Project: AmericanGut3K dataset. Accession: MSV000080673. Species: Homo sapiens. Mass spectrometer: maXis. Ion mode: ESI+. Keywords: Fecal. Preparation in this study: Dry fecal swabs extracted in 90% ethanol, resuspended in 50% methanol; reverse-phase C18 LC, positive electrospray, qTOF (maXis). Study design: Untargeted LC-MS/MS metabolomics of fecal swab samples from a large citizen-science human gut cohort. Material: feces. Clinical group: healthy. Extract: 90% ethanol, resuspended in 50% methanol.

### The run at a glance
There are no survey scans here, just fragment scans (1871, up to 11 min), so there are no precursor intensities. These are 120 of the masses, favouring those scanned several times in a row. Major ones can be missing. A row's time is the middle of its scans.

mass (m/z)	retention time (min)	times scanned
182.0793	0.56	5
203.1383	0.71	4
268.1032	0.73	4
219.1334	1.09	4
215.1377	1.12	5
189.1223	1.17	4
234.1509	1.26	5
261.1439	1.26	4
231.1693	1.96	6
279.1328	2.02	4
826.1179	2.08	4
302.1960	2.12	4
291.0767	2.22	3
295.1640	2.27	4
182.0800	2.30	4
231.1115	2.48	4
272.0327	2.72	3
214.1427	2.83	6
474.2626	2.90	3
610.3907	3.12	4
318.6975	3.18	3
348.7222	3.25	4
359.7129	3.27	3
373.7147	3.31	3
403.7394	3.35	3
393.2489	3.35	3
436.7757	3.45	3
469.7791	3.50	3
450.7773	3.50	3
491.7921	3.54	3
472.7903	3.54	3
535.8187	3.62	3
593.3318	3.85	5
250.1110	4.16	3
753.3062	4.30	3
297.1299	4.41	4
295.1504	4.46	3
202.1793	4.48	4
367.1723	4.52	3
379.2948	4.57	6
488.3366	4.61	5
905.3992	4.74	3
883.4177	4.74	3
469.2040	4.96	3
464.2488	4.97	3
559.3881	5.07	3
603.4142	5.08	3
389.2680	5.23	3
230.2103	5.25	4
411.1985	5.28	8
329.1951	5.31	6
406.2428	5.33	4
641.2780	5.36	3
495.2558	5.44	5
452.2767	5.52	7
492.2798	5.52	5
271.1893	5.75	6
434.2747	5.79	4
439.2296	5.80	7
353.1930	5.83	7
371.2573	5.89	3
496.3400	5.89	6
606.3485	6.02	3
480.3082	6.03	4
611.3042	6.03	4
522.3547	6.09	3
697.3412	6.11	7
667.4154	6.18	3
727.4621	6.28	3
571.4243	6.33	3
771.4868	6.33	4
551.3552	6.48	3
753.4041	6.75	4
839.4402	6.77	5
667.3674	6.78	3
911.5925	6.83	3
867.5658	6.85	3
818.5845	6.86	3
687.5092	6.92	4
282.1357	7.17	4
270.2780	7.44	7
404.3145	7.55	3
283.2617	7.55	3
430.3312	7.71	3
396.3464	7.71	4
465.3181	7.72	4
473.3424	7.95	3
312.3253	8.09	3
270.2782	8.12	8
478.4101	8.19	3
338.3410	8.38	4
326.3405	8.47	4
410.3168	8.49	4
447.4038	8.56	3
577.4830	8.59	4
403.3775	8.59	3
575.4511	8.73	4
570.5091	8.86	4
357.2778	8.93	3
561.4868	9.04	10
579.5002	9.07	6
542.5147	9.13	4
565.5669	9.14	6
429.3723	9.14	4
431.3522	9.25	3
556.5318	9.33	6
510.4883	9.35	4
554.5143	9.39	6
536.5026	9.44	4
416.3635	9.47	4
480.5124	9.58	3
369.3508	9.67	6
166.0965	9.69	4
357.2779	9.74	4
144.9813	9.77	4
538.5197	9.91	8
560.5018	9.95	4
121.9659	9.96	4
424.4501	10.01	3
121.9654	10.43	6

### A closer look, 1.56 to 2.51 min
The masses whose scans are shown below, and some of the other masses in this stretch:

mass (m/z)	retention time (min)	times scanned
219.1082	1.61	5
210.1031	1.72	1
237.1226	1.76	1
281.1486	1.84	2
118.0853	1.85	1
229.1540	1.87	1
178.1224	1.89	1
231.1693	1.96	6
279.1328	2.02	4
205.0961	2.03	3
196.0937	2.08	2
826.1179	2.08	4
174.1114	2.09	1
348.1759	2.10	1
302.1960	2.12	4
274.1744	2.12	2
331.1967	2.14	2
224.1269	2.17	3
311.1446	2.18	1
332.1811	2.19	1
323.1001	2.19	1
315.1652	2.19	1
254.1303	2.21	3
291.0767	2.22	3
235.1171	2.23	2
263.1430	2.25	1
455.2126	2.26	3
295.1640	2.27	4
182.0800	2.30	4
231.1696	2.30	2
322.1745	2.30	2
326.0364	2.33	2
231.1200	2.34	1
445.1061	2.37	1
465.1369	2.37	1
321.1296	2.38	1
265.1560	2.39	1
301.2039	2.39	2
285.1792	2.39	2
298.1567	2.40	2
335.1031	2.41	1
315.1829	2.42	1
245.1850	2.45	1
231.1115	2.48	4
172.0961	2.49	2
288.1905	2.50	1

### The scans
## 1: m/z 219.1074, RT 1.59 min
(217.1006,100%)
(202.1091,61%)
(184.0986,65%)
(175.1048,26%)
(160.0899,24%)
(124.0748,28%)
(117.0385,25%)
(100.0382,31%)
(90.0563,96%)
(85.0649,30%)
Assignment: Fragments with one fitting formula: 90.0563 C3H8NO2+.

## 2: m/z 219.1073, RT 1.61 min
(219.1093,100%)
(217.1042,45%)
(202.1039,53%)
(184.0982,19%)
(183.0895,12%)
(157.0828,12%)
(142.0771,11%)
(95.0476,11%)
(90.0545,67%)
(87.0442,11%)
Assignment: Fragments with one fitting formula: 90.0545 C3H8NO2+, 87.0442 C4H7O2+.

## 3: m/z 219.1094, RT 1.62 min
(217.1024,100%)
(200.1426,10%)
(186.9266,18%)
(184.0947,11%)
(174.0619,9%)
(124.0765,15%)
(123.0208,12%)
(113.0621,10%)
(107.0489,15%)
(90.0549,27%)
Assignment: Best ion formula, uncertain: C10H16N2NaO2+. Another ion of the same compound would help confirm this.

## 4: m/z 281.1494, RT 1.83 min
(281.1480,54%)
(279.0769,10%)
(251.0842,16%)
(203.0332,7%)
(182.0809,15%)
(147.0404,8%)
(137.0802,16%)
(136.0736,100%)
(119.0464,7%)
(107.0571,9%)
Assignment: C14H21N2O4+; most likely C14H20N2O4 as [M+H]+. No structure assigned. Confidence 0.91. Likely class: Carboxylic acids and derivatives.
Possible structures for C14H20N2O4 [M+H]+ (probability):
- 0.11 Tyrosyl-Valine, CC(C)C(NC(=O)C(N)Cc1ccc(O)cc1)C(=O)O
- 0.09 CCCC(NC(=O)C(N)Cc1ccc(O)cc1)C(=O)O (in silico)
- 0.80 not listed
Fragment ions:
- 119.0464 C3H7N2O3+ loss of C11H14O
- 137.0802 C5H13O4+ loss of C9H8N2
- 147.0404 C4H7N2O4+ loss of C10H14
- 182.0809 C9H12NO3+ loss of C5H9NO
- 281.1480 precursor

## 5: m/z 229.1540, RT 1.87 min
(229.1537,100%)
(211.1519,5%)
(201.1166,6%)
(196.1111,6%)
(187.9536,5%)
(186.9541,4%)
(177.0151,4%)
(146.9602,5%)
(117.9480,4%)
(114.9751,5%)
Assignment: Ion formula C11H21N2O3+; adduct and structure open. A better scan would help confirm this.

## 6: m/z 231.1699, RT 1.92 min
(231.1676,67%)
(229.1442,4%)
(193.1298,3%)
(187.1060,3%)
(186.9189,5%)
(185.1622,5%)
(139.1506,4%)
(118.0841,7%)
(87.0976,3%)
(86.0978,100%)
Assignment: [M+H]+ of C11H22N2O3; probably ValylIsoleucine, CCC(C)C(NC(=O)C(N)C(C)C)C(=O)O or a near isomer. Confidence 0.72. Likely class: Carboxylic acids and derivatives. A better scan would help confirm this.
Fragment ions:
- 86.0978 C5H12N+ loss of C6H11NO3
- 231.1676 precursor

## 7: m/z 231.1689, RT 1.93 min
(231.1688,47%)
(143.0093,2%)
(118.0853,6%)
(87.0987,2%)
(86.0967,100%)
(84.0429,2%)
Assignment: [M+H]+ of C11H22N2O3; a weak lead is H-Ile-Val-OH, CCC(C)C(N)C(=O)NC(C(=O)O)C(C)C or something close to it. Confidence 0.54. Likely class: Carboxylic acids and derivatives. A better scan would help confirm this.
Possible structures for C11H22N2O3 [M+H]+ (probability):
- 0.47 H-Ile-Val-OH, CCC(C)C(N)C(=O)NC(C(=O)O)C(C)C
- 0.06 Leucylvaline, CC(C)CC(N)C(=O)NC(C(=O)O)C(C)C
- 0.47 not listed
Fragment ions:
- 86.0967 C5H12N+ loss of C6H11NO3
- 118.0853 C5H12NO2+ loss of C6H11NO
- 231.1688 precursor

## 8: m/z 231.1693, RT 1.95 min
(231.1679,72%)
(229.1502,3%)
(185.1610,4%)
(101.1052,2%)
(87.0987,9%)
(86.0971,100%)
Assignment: C11H23N2O3+; most likely C11H22N2O3 as [M+H]+. No structure assigned. Confidence 0.93. Likely class: Carboxylic acids and derivatives. A better scan would help confirm this.
Fragment ions:
- 86.0971 C5H12N+ loss of C6H11NO3
- 231.1679 precursor

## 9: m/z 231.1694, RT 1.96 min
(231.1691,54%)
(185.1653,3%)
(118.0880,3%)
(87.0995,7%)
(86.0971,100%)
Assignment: [M+H]+ of C11H22N2O3; a weak lead is H-Ile-Val-OH, CCC(C)C(N)C(=O)NC(C(=O)O)C(C)C or something close to it. Confidence 0.51. Likely class: Carboxylic acids and derivatives.
Fragment ions:
- 86.0971 C5H12N+ loss of C6H11NO3
- 231.1691 precursor

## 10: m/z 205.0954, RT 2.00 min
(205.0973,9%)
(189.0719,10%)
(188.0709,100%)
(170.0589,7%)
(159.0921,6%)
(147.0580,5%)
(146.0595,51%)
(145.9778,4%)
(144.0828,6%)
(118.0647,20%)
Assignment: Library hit: Tryptophan; C11H12N2O2; [M+H]+; NC(Cc1c[nH]c2ccccc12)C(=O)O. The spectrum does not separate it from O=C(O)CNCc1c[nH]c2ccccc12. Compound class: Organoheterocyclic compounds / Indoles and derivatives.
Fragment ions:
- 118.0647 C8H8N+ loss of C3H5NO2
- 146.0595 C9H8NO+ loss of C2H5NO
- 159.0921 C10H11N2+ loss of CH2O2
- 170.0589 C11H8NO+ loss of H2O + NH3
- 188.0709 C11H10NO2+ loss of NH3
- 205.0973 precursor

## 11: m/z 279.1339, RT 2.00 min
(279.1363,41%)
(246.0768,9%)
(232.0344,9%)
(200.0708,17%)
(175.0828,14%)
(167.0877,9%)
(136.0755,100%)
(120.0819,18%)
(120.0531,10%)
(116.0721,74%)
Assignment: [M+H]+ of C14H18N2O4; a weak lead is tyrosyl-proline, NC(Cc1ccc(O)cc1)C(=O)N1CCCC1C(=O)O or something close to it. Confidence 0.58. Likely class: Carboxylic acids and derivatives.
Possible structures for C14H18N2O4 [M+H]+ (probability):
- 0.34 tyrosyl-proline, NC(Cc1ccc(O)cc1)C(=O)N1CCCC1C(=O)O
- 0.66 not listed
Fragment ions:
- 116.0721 C5H10NO2+ loss of C9H9NO2
- 120.0819 C8H10N+ loss of C6H9NO4
- 136.0755 C8H10NO+ loss of C6H9NO3
- 200.0708 C12H10NO2+
- 279.1363 precursor

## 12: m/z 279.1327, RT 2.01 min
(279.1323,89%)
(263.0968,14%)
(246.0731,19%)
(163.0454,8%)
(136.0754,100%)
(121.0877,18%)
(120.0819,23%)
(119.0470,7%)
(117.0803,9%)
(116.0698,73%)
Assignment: [M+H]+ of C14H18N2O4; a weak lead is tyrosyl-proline, NC(Cc1ccc(O)cc1)C(=O)N1CCCC1C(=O)O or something close to it. Confidence 0.58. Likely class: Carboxylic acids and derivatives.
Possible structures for C14H18N2O4 [M+H]+ (probability):
- 0.39 tyrosyl-proline, NC(Cc1ccc(O)cc1)C(=O)N1CCCC1C(=O)O
- 0.61 not listed
Fragment ions:
- 116.0698 C5H10NO2+ loss of C9H9NO2
- 120.0819 C8H10N+ loss of C6H9NO4
- 136.0754 C8H10NO+ loss of C6H9NO3
- 279.1323 precursor

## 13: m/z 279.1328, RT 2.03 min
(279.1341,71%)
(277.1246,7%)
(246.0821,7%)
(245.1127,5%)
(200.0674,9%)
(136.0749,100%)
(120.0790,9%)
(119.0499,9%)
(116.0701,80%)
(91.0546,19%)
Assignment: C14H18N2O4, [M+H]+: tyrosyl-proline or an isomer (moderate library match). c1cc(O)ccc1CC(N)C(=O)N1CCCC1C(=O)O. Class: Organic acids and derivatives / Carboxylic acids and derivatives.
Fragment ions:
- 91.0546 C7H7+ loss of C7H12N2O4
- 116.0701 C5H10NO2+ loss of C9H9NO2
- 119.0499 C8H7O+ loss of C6H12N2O3
- 120.0790 C8H10N+ loss of C6H9NO4
- 136.0749 C8H10NO+ loss of C6H9NO3
- 279.1341 precursor

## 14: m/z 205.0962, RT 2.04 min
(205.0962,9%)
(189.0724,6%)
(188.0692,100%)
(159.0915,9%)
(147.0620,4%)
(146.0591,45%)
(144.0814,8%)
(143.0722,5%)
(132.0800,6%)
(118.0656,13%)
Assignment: Neutral formula C11H12N2O2 ([M+H]+); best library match Tryptophan, SMILES NC(Cc1c[nH]c2ccccc12)C(=O)O. Could also be O=C(O)CNCc1c[nH]c2ccccc12. Compound class: Indoles and derivatives.
Fragment ions:
- 118.0656 C8H8N+ loss of C3H5NO2
- 132.0800 C9H10N+ loss of C2H3NO2
- 144.0814 C10H10N+ loss of CH3NO2
- 146.0591 C9H8NO+ loss of C2H5NO
- 159.0915 C10H11N2+ loss of CH2O2
- 188.0692 C11H10NO2+ loss of NH3
- 205.0962 precursor

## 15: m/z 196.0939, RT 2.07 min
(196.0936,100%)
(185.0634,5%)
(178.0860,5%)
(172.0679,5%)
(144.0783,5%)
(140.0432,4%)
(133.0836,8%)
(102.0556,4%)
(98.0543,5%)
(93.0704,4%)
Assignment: Best ion formula, uncertain: C8H15NNaO3+. A better scan would help confirm this.

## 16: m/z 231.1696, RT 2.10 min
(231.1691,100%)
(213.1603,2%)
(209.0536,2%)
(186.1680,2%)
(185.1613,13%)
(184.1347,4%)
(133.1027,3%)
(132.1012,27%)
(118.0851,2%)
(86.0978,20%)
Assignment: C11H23N2O3+; most likely C11H22N2O3 as [M+H]+. No structure assigned. Confidence 0.91. Likely class: Carboxylic acids and derivatives.
Fragment ions:
- 86.0978 C5H12N+ loss of C6H11NO3
- 118.0851 C5H12NO2+ loss of C6H11NO
- 132.1012 C6H14NO2+ loss of C5H9NO
- 184.1347 C10H18NO2+ loss of CH5NO
- 213.1603 C11H21N2O2+ loss of H2O
- 231.1691 precursor

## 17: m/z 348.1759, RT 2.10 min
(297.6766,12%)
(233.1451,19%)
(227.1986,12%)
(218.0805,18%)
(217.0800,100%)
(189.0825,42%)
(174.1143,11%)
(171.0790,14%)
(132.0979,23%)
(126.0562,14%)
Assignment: C14H26N3O7+; most likely C14H25N3O7 as [M+H]+. No structure assigned. A better scan would help confirm this. Confidence 0.87.
Possible structures for C14H25N3O7 [M+H]+ (probability):
- 0.16 Asp-Leu-Thr, CC(C)CC(NC(=O)C(N)CC(=O)O)C(=O)NC(C(=O)O)C(C)O
- 0.11 Asp-Ile-Thr, CCC(C)C(NC(=O)C(N)CC(=O)O)C(=O)NC(C(=O)O)C(C)O
- 0.73 not listed
Fragment ions:
- 126.0562 C6H8NO2+
- 171.0790 C12H11O+
- 217.0800 C8H13N2O5+ loss of C6H13NO2

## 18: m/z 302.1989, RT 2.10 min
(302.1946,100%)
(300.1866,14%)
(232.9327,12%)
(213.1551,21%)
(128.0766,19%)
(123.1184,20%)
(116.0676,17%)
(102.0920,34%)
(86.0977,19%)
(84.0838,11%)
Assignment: Best ion formula, uncertain: C15H28NO5+. A better scan would help confirm this.

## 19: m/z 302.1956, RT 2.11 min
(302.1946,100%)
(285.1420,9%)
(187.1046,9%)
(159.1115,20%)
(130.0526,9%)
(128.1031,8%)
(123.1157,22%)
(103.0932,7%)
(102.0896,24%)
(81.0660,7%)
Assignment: Ion formula C15H28NO5+; adduct and structure open. A better scan would help confirm this.

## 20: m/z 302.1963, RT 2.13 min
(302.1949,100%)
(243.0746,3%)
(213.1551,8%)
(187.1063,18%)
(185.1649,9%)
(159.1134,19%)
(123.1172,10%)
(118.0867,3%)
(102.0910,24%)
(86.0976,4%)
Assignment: Ion formula C15H28NO5+; adduct and structure open. A better scan would help confirm this.

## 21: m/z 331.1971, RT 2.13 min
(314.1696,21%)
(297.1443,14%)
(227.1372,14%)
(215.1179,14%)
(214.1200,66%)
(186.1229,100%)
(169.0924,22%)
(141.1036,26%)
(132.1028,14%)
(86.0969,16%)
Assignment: Best ion formula, uncertain: C14H27N4O5+. Confidence 0.53.
Fragment ions:
- 86.0969 C5H12N+
- 132.1028 C6H14NO2+ loss of C8H13N3O3
- 141.1036 C7H13N2O+ loss of C7H14N2O4
- 186.1229 C8H16N3O2+ loss of C6H11NO3
- 215.1179 C13H15N2O+
- 227.1372 C11H19N2O3+ loss of C3H8N2O2
- 314.1696 C14H24N3O5+ loss of NH3

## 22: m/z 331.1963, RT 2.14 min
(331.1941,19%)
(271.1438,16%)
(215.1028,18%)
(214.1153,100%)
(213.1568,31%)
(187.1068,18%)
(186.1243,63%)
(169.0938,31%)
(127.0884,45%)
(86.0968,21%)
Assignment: Fragments with one fitting formula: 86.0968 C5H12N+.

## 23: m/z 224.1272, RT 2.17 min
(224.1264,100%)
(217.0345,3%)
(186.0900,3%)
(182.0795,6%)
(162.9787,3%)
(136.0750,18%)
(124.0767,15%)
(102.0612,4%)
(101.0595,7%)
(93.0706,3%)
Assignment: Best ion formula, uncertain: C12H18NO3+. Confidence 0.75.
Fragment ions:
- 93.0706 C7H9+ loss of C5H9NO3
- 101.0595 C5H9O2+ loss of C7H9NO
- 124.0767 C7H10NO+ loss of C5H8O2
- 136.0750 C8H10NO+ loss of C4H8O2
- 182.0795 C9H12NO3+ loss of C3H6
- 224.1264 precursor

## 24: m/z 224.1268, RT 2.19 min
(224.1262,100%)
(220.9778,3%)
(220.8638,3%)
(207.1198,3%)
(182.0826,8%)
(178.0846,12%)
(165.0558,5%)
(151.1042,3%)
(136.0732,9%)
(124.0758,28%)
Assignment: Ion formula C12H18NO3+; adduct and structure open. A better scan would help confirm this. Confidence 0.94.
Fragment ions:
- 124.0758 C7H10NO+ loss of C5H8O2
- 165.0558 C9H9O3+ loss of C3H9N
- 178.0846 C10H12NO2+ loss of C2H6O
- 182.0826 C9H12NO3+ loss of C3H6
- 224.1262 precursor

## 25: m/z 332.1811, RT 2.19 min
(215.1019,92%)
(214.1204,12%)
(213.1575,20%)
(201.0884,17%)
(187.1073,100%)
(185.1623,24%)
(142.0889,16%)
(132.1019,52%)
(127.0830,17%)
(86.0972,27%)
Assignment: C14H26N3O6+; most likely C14H25N3O6 as [M+H]+. No structure assigned. A better scan would help confirm this. Confidence 0.73.
Fragment ions:
- 86.0972 C5H12N+
- 132.1019 C6H14NO2+
- 187.1073 C8H15N2O3+ loss of C6H11NO3
- 201.0884 C8H13N2O4+ loss of C6H13NO2
- 213.1575 C11H21N2O2+ loss of C3H5NO4
- 215.1019 C9H15N2O4+ loss of C5H11NO2

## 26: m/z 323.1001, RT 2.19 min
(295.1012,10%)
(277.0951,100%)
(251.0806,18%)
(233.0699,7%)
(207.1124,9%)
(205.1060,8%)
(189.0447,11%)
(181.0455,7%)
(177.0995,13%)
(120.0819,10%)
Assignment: Best ion formula, uncertain: C18H15N2O4+. A better scan would help confirm this. Confidence 0.79.
Fragment ions:
- 120.0819 C8H10N+
- 233.0699 C15H9N2O+ loss of C3H6O3
- 251.0806 C15H11N2O2+ loss of C3H4O2
- 277.0951 C17H13N2O2+ loss of CH2O2

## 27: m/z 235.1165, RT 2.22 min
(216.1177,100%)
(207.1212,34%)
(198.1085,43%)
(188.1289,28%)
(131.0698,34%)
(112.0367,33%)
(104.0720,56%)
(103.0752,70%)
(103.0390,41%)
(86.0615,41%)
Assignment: Neutral losses: CO to 207.1212, C5H8O4 to 103.0752. Fragments with one fitting formula: 104.0720 C4H10NO2+, 86.0615 C4H8NO+.

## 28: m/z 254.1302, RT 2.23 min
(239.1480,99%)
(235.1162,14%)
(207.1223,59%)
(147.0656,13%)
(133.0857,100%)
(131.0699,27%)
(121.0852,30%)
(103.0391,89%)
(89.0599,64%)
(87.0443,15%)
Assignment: Probably not a sample metabolite as such: magnesium adduct ion, MgC8H21N3O3Na+. Confidence 0.52.

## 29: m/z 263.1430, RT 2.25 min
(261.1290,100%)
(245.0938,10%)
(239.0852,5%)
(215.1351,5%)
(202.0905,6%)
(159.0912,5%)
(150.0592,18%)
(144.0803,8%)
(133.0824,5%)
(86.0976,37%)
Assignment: Best ion formula, uncertain: C11H23N2O3S+. A better scan would help confirm this.

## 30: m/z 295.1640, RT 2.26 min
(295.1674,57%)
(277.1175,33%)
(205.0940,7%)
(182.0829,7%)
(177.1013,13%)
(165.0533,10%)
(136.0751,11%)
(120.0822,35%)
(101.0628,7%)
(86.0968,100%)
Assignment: [M+H]+ of C15H22N2O4; a weak lead is Ile-Tyr, CCC(C)C(N)C(=O)NC(Cc1ccc(O)cc1)C(=O)O or something close to it. Confidence 0.56. Likely class: Carboxylic acids and derivatives.
Possible structures for C15H22N2O4 [M+H]+ (probability):
- 0.15 Ile-Tyr, CCC(C)C(N)C(=O)NC(Cc1ccc(O)cc1)C(=O)O
- 0.15 H-Leu-Tyr-OH, CC(C)CC(N)C(=O)NC(Cc1ccc(O)cc1)C(=O)O
- 0.70 not listed
Fragment ions:
- 86.0968 C5H12N+
- 120.0822 C8H10N+ loss of C7H13NO4
- 136.0751 C8H10NO+ loss of C7H13NO3
- 165.0533 C9H9O3+ loss of C6H14N2O
- 177.1013 C10H13N2O+ loss of C5H10O3
- 295.1674 precursor

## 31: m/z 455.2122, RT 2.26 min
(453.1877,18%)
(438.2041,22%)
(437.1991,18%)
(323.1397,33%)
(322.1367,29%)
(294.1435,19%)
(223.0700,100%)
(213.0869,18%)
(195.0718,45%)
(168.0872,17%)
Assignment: Neutral losses: H2O to 437.1991. Tentative formulas, best first: C20H31N4O8+, score 0.16.

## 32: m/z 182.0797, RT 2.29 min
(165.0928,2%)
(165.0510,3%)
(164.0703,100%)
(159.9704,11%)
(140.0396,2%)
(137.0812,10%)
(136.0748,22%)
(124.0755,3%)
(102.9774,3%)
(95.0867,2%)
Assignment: C9H12NO3+; most likely C9H11NO3 as [M+H]+. No structure assigned. A better scan would help confirm this. Confidence 0.84.
Fragment ions:
- 136.0748 C8H10NO+ loss of CH2O2
- 164.0703 C9H10NO2+ loss of H2O

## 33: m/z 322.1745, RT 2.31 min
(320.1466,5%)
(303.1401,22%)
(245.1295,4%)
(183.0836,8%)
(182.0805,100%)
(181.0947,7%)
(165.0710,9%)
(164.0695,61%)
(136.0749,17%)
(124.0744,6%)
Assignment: Best ion formula, uncertain: C16H24N3O4+. Confidence 0.79.
Fragment ions:
- 124.0744 C7H10NO+ loss of C9H14N2O3
- 136.0749 C8H10NO+ loss of C8H14N2O3
- 164.0695 C9H10NO2+ loss of C7H14N2O2
- 182.0805 C9H12NO3+ loss of C7H12N2O
- 245.1295 C14H17N2O2+ loss of C2H7NO2

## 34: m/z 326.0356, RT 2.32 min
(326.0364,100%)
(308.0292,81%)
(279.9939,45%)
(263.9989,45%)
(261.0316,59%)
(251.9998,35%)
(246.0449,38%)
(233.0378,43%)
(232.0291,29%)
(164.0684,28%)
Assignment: Likely Urothion, CSc1c(C(O)CO)sc2nc3nc(N)[nH]c(=O)c3nc12 (C11H11N5O3S2, [M+H]+). Confidence 0.73.
Possible structures for C11H11N5O3S2 [M+H]+ (probability):
- 0.73 Urothion, CSc1c(C(O)CO)sc2nc3nc(N)[nH]c(=O)c3nc12
- 0.27 not listed
Fragment ions:
- 232.0291 C9H6N5OS+ loss of C2H6O2S
- 251.9998 C8H6N5OS2+ loss of C3H6O2
- 263.9989 C9H6N5OS2+ (piece *c1sc2nc3nc(N)[nH]c(=O)c3nc2c1SC)
- 279.9939 C9H6N5O2S2+ loss of C2H6O
- 308.0292 C11H10N5O2S2+ loss of H2O
- 326.0364 precursor

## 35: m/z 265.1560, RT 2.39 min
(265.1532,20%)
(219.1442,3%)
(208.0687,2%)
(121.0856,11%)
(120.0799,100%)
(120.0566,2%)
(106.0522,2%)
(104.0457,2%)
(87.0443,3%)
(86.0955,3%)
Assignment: [M+H]+ of C14H20N2O3; probably Phenylalanylvaline, CC(C)C(NC(=O)C(N)Cc1ccccc1)C(=O)O or a near isomer. Confidence 0.79. Likely class: Carboxylic acids and derivatives.
Fragment ions:
- 120.0799 C8H10N+ loss of C6H11NO3
- 265.1532 precursor

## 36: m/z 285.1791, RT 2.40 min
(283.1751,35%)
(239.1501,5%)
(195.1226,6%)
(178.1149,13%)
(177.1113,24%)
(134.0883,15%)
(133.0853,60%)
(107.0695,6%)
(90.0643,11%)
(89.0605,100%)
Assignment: Best ion formula, uncertain: C14H25N2O4+. Another ion of the same compound would help confirm this. Confidence 0.58.
Fragment ions:
- 107.0695 C4H11O3+ loss of C10H14N2O

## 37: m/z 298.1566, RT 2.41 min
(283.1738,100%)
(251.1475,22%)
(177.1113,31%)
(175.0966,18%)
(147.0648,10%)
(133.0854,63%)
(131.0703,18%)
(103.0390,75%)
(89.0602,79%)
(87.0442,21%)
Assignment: Fragments with one fitting formula: 89.0602 C4H9O2+, 87.0442 C4H7O2+.

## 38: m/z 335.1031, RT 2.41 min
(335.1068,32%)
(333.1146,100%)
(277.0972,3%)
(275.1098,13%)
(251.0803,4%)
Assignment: Best ion formula, uncertain: C14H20N2NaO4S+. Another ion of the same compound would help confirm this. Much of the strong signal is not assigned to this ion.

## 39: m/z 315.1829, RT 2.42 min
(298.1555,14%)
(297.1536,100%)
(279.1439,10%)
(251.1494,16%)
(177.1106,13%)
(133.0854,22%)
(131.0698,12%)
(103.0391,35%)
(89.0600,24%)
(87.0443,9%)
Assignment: Probably not a sample metabolite as such: magnesium adduct ion, MgC15H31O3S+. Confidence 0.50.

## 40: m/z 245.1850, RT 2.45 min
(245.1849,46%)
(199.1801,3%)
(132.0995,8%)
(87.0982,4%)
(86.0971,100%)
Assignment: C12H25N2O3+; most likely C12H24N2O3 as [M+H]+. No structure assigned. Confidence 0.99. Likely class: Carboxylic acids and derivatives.
Possible structures for C12H24N2O3 [M+H]+ (probability):
- 0.06 Isoleucylisoleucine, CCC(C)C(N)C(=O)NC(C(=O)O)C(C)CC
- 0.05 Leucylleucine, CC(C)CC(N)C(=O)NC(CC(C)C)C(=O)O
- 0.05 H-Leu-Ile-OH, CCC(C)C(NC(=O)C(N)CC(C)C)C(=O)O
- 0.04 H-Ile-Leu-OH, CCC(C)C(N)C(=O)NC(CC(C)C)C(=O)O
- 0.80 not listed
Fragment ions:
- 86.0971 C5H12N+ loss of C7H13NO3
- 245.1849 precursor

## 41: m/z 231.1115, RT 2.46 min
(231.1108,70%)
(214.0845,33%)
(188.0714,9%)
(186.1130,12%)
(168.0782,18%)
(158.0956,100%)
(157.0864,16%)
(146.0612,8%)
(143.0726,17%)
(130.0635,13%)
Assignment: [M+H]+ of C13H14N2O2. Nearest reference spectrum Tetrahydroharman-3-carboxylic acid, CC1NC(C(=O)O)Cc2c1[nH]c1ccccc21; the fit is partial, so an isomer is as likely. Class: Alkaloids and derivatives > Harmala alkaloids.
Fragment ions:
- 130.0635 C9H8N+ loss of C4H7NO2
- 146.0612 C9H8NO+ loss of C4H7NO
- 158.0956 C11H12N+ loss of C2H3NO2
- 188.0714 C11H10NO2+ loss of C2H5N
- 214.0845 C13H12NO2+ loss of NH3
- 231.1108 precursor

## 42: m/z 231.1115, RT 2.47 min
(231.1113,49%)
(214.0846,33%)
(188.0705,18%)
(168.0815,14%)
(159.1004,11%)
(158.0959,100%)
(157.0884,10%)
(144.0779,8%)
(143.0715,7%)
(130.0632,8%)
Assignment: Tetrahydroharman-3-carboxylic acid, C13H14N2O2, [M+H]+, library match (level 2). SMILES N1C(C(=O)O)Cc2c([nH]c3ccccc23)C1C A positional isomer or stereoisomer could give the same spectrum. Belongs to Alkaloids and derivatives > Harmala alkaloids.
Fragment ions:
- 130.0632 C9H8N+ indolylmethyl (quinolinium)
- 158.0959 C11H12N+ loss of C2H3NO2
- 168.0815 C12H10N+ loss of CH5NO2
- 188.0705 C11H10NO2+ loss of C2H5N
- 214.0846 C13H12NO2+ loss of NH3
- 231.1113 precursor

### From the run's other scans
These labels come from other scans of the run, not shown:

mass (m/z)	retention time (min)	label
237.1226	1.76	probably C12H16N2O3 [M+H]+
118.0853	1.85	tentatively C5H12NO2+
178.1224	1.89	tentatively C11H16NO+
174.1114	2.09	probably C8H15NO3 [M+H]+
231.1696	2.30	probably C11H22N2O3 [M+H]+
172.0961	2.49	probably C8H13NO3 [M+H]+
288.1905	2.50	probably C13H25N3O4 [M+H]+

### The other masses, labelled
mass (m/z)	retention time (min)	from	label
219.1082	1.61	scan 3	tentatively C10H16N2NaO2+
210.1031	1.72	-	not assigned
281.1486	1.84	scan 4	probably C14H20N2O4 [M+H]+
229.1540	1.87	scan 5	probably C11H21N2O3+
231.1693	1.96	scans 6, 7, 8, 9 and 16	likely ValylIsoleucine or an isomer, C11H22N2O3 [M+H]+
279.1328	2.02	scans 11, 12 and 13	tentatively tyrosyl-proline or an isomer, C14H18N2O4 [M+H]+
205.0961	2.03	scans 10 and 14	putatively Tryptophan or an isomer, C11H12N2O2 [M+H]+
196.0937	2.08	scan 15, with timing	probably [M+Na]+ of the molecule that gives 174.1114 (C8H15NO3)
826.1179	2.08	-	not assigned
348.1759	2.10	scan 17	probably C14H25N3O7 [M+H]+
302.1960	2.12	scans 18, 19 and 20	tentatively C15H28NO5+
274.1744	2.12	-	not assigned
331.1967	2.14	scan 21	tentatively C14H27N4O5+
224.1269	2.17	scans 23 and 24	tentatively C12H18NO3+
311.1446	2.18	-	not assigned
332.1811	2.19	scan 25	probably C14H25N3O6 [M+H]+
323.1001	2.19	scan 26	tentatively C18H15N2O4+
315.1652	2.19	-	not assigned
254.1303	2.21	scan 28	probably a magnesium adduct ion, in a PEG-type series, so probably a contaminant
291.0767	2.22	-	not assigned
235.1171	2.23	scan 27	not assigned
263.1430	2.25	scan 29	tentatively C11H23N2O3S+
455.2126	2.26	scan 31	not assigned
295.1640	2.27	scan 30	tentatively Ile-Tyr or an isomer, C15H22N2O4 [M+H]+
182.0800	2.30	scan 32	probably C9H11NO3 [M+H]+
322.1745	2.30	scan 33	tentatively C16H24N3O4+
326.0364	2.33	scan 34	likely Urothion, C11H11N5O3S2 [M+H]+
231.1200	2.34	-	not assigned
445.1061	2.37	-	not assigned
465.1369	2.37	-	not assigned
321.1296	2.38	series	probably a PEG-type polymer or detergent, in a series 44.026 Da apart in neutral mass
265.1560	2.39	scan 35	likely Phenylalanylvaline or an isomer, C14H20N2O3 [M+H]+
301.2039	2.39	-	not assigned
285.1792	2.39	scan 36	tentatively C14H25N2O4+
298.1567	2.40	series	probably a PEG-type polymer or detergent, in a series 44.026 Da apart in neutral mass
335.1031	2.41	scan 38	tentatively C14H20N2NaO4S+ (the spectrum may be mixed)
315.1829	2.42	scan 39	probably a magnesium adduct ion, in a PEG-type series, so probably a contaminant
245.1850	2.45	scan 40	probably C12H24N2O3 [M+H]+
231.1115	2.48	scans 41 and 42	putatively Tetrahydroharman-3-carboxylic acid, C13H14N2O2 [M+H]+

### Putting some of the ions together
- At 2.09 min, 2 masses probably come from one molecule, C8H15NO3: 174.1114 [M+H]+ and 196.0937 [M+Na]+.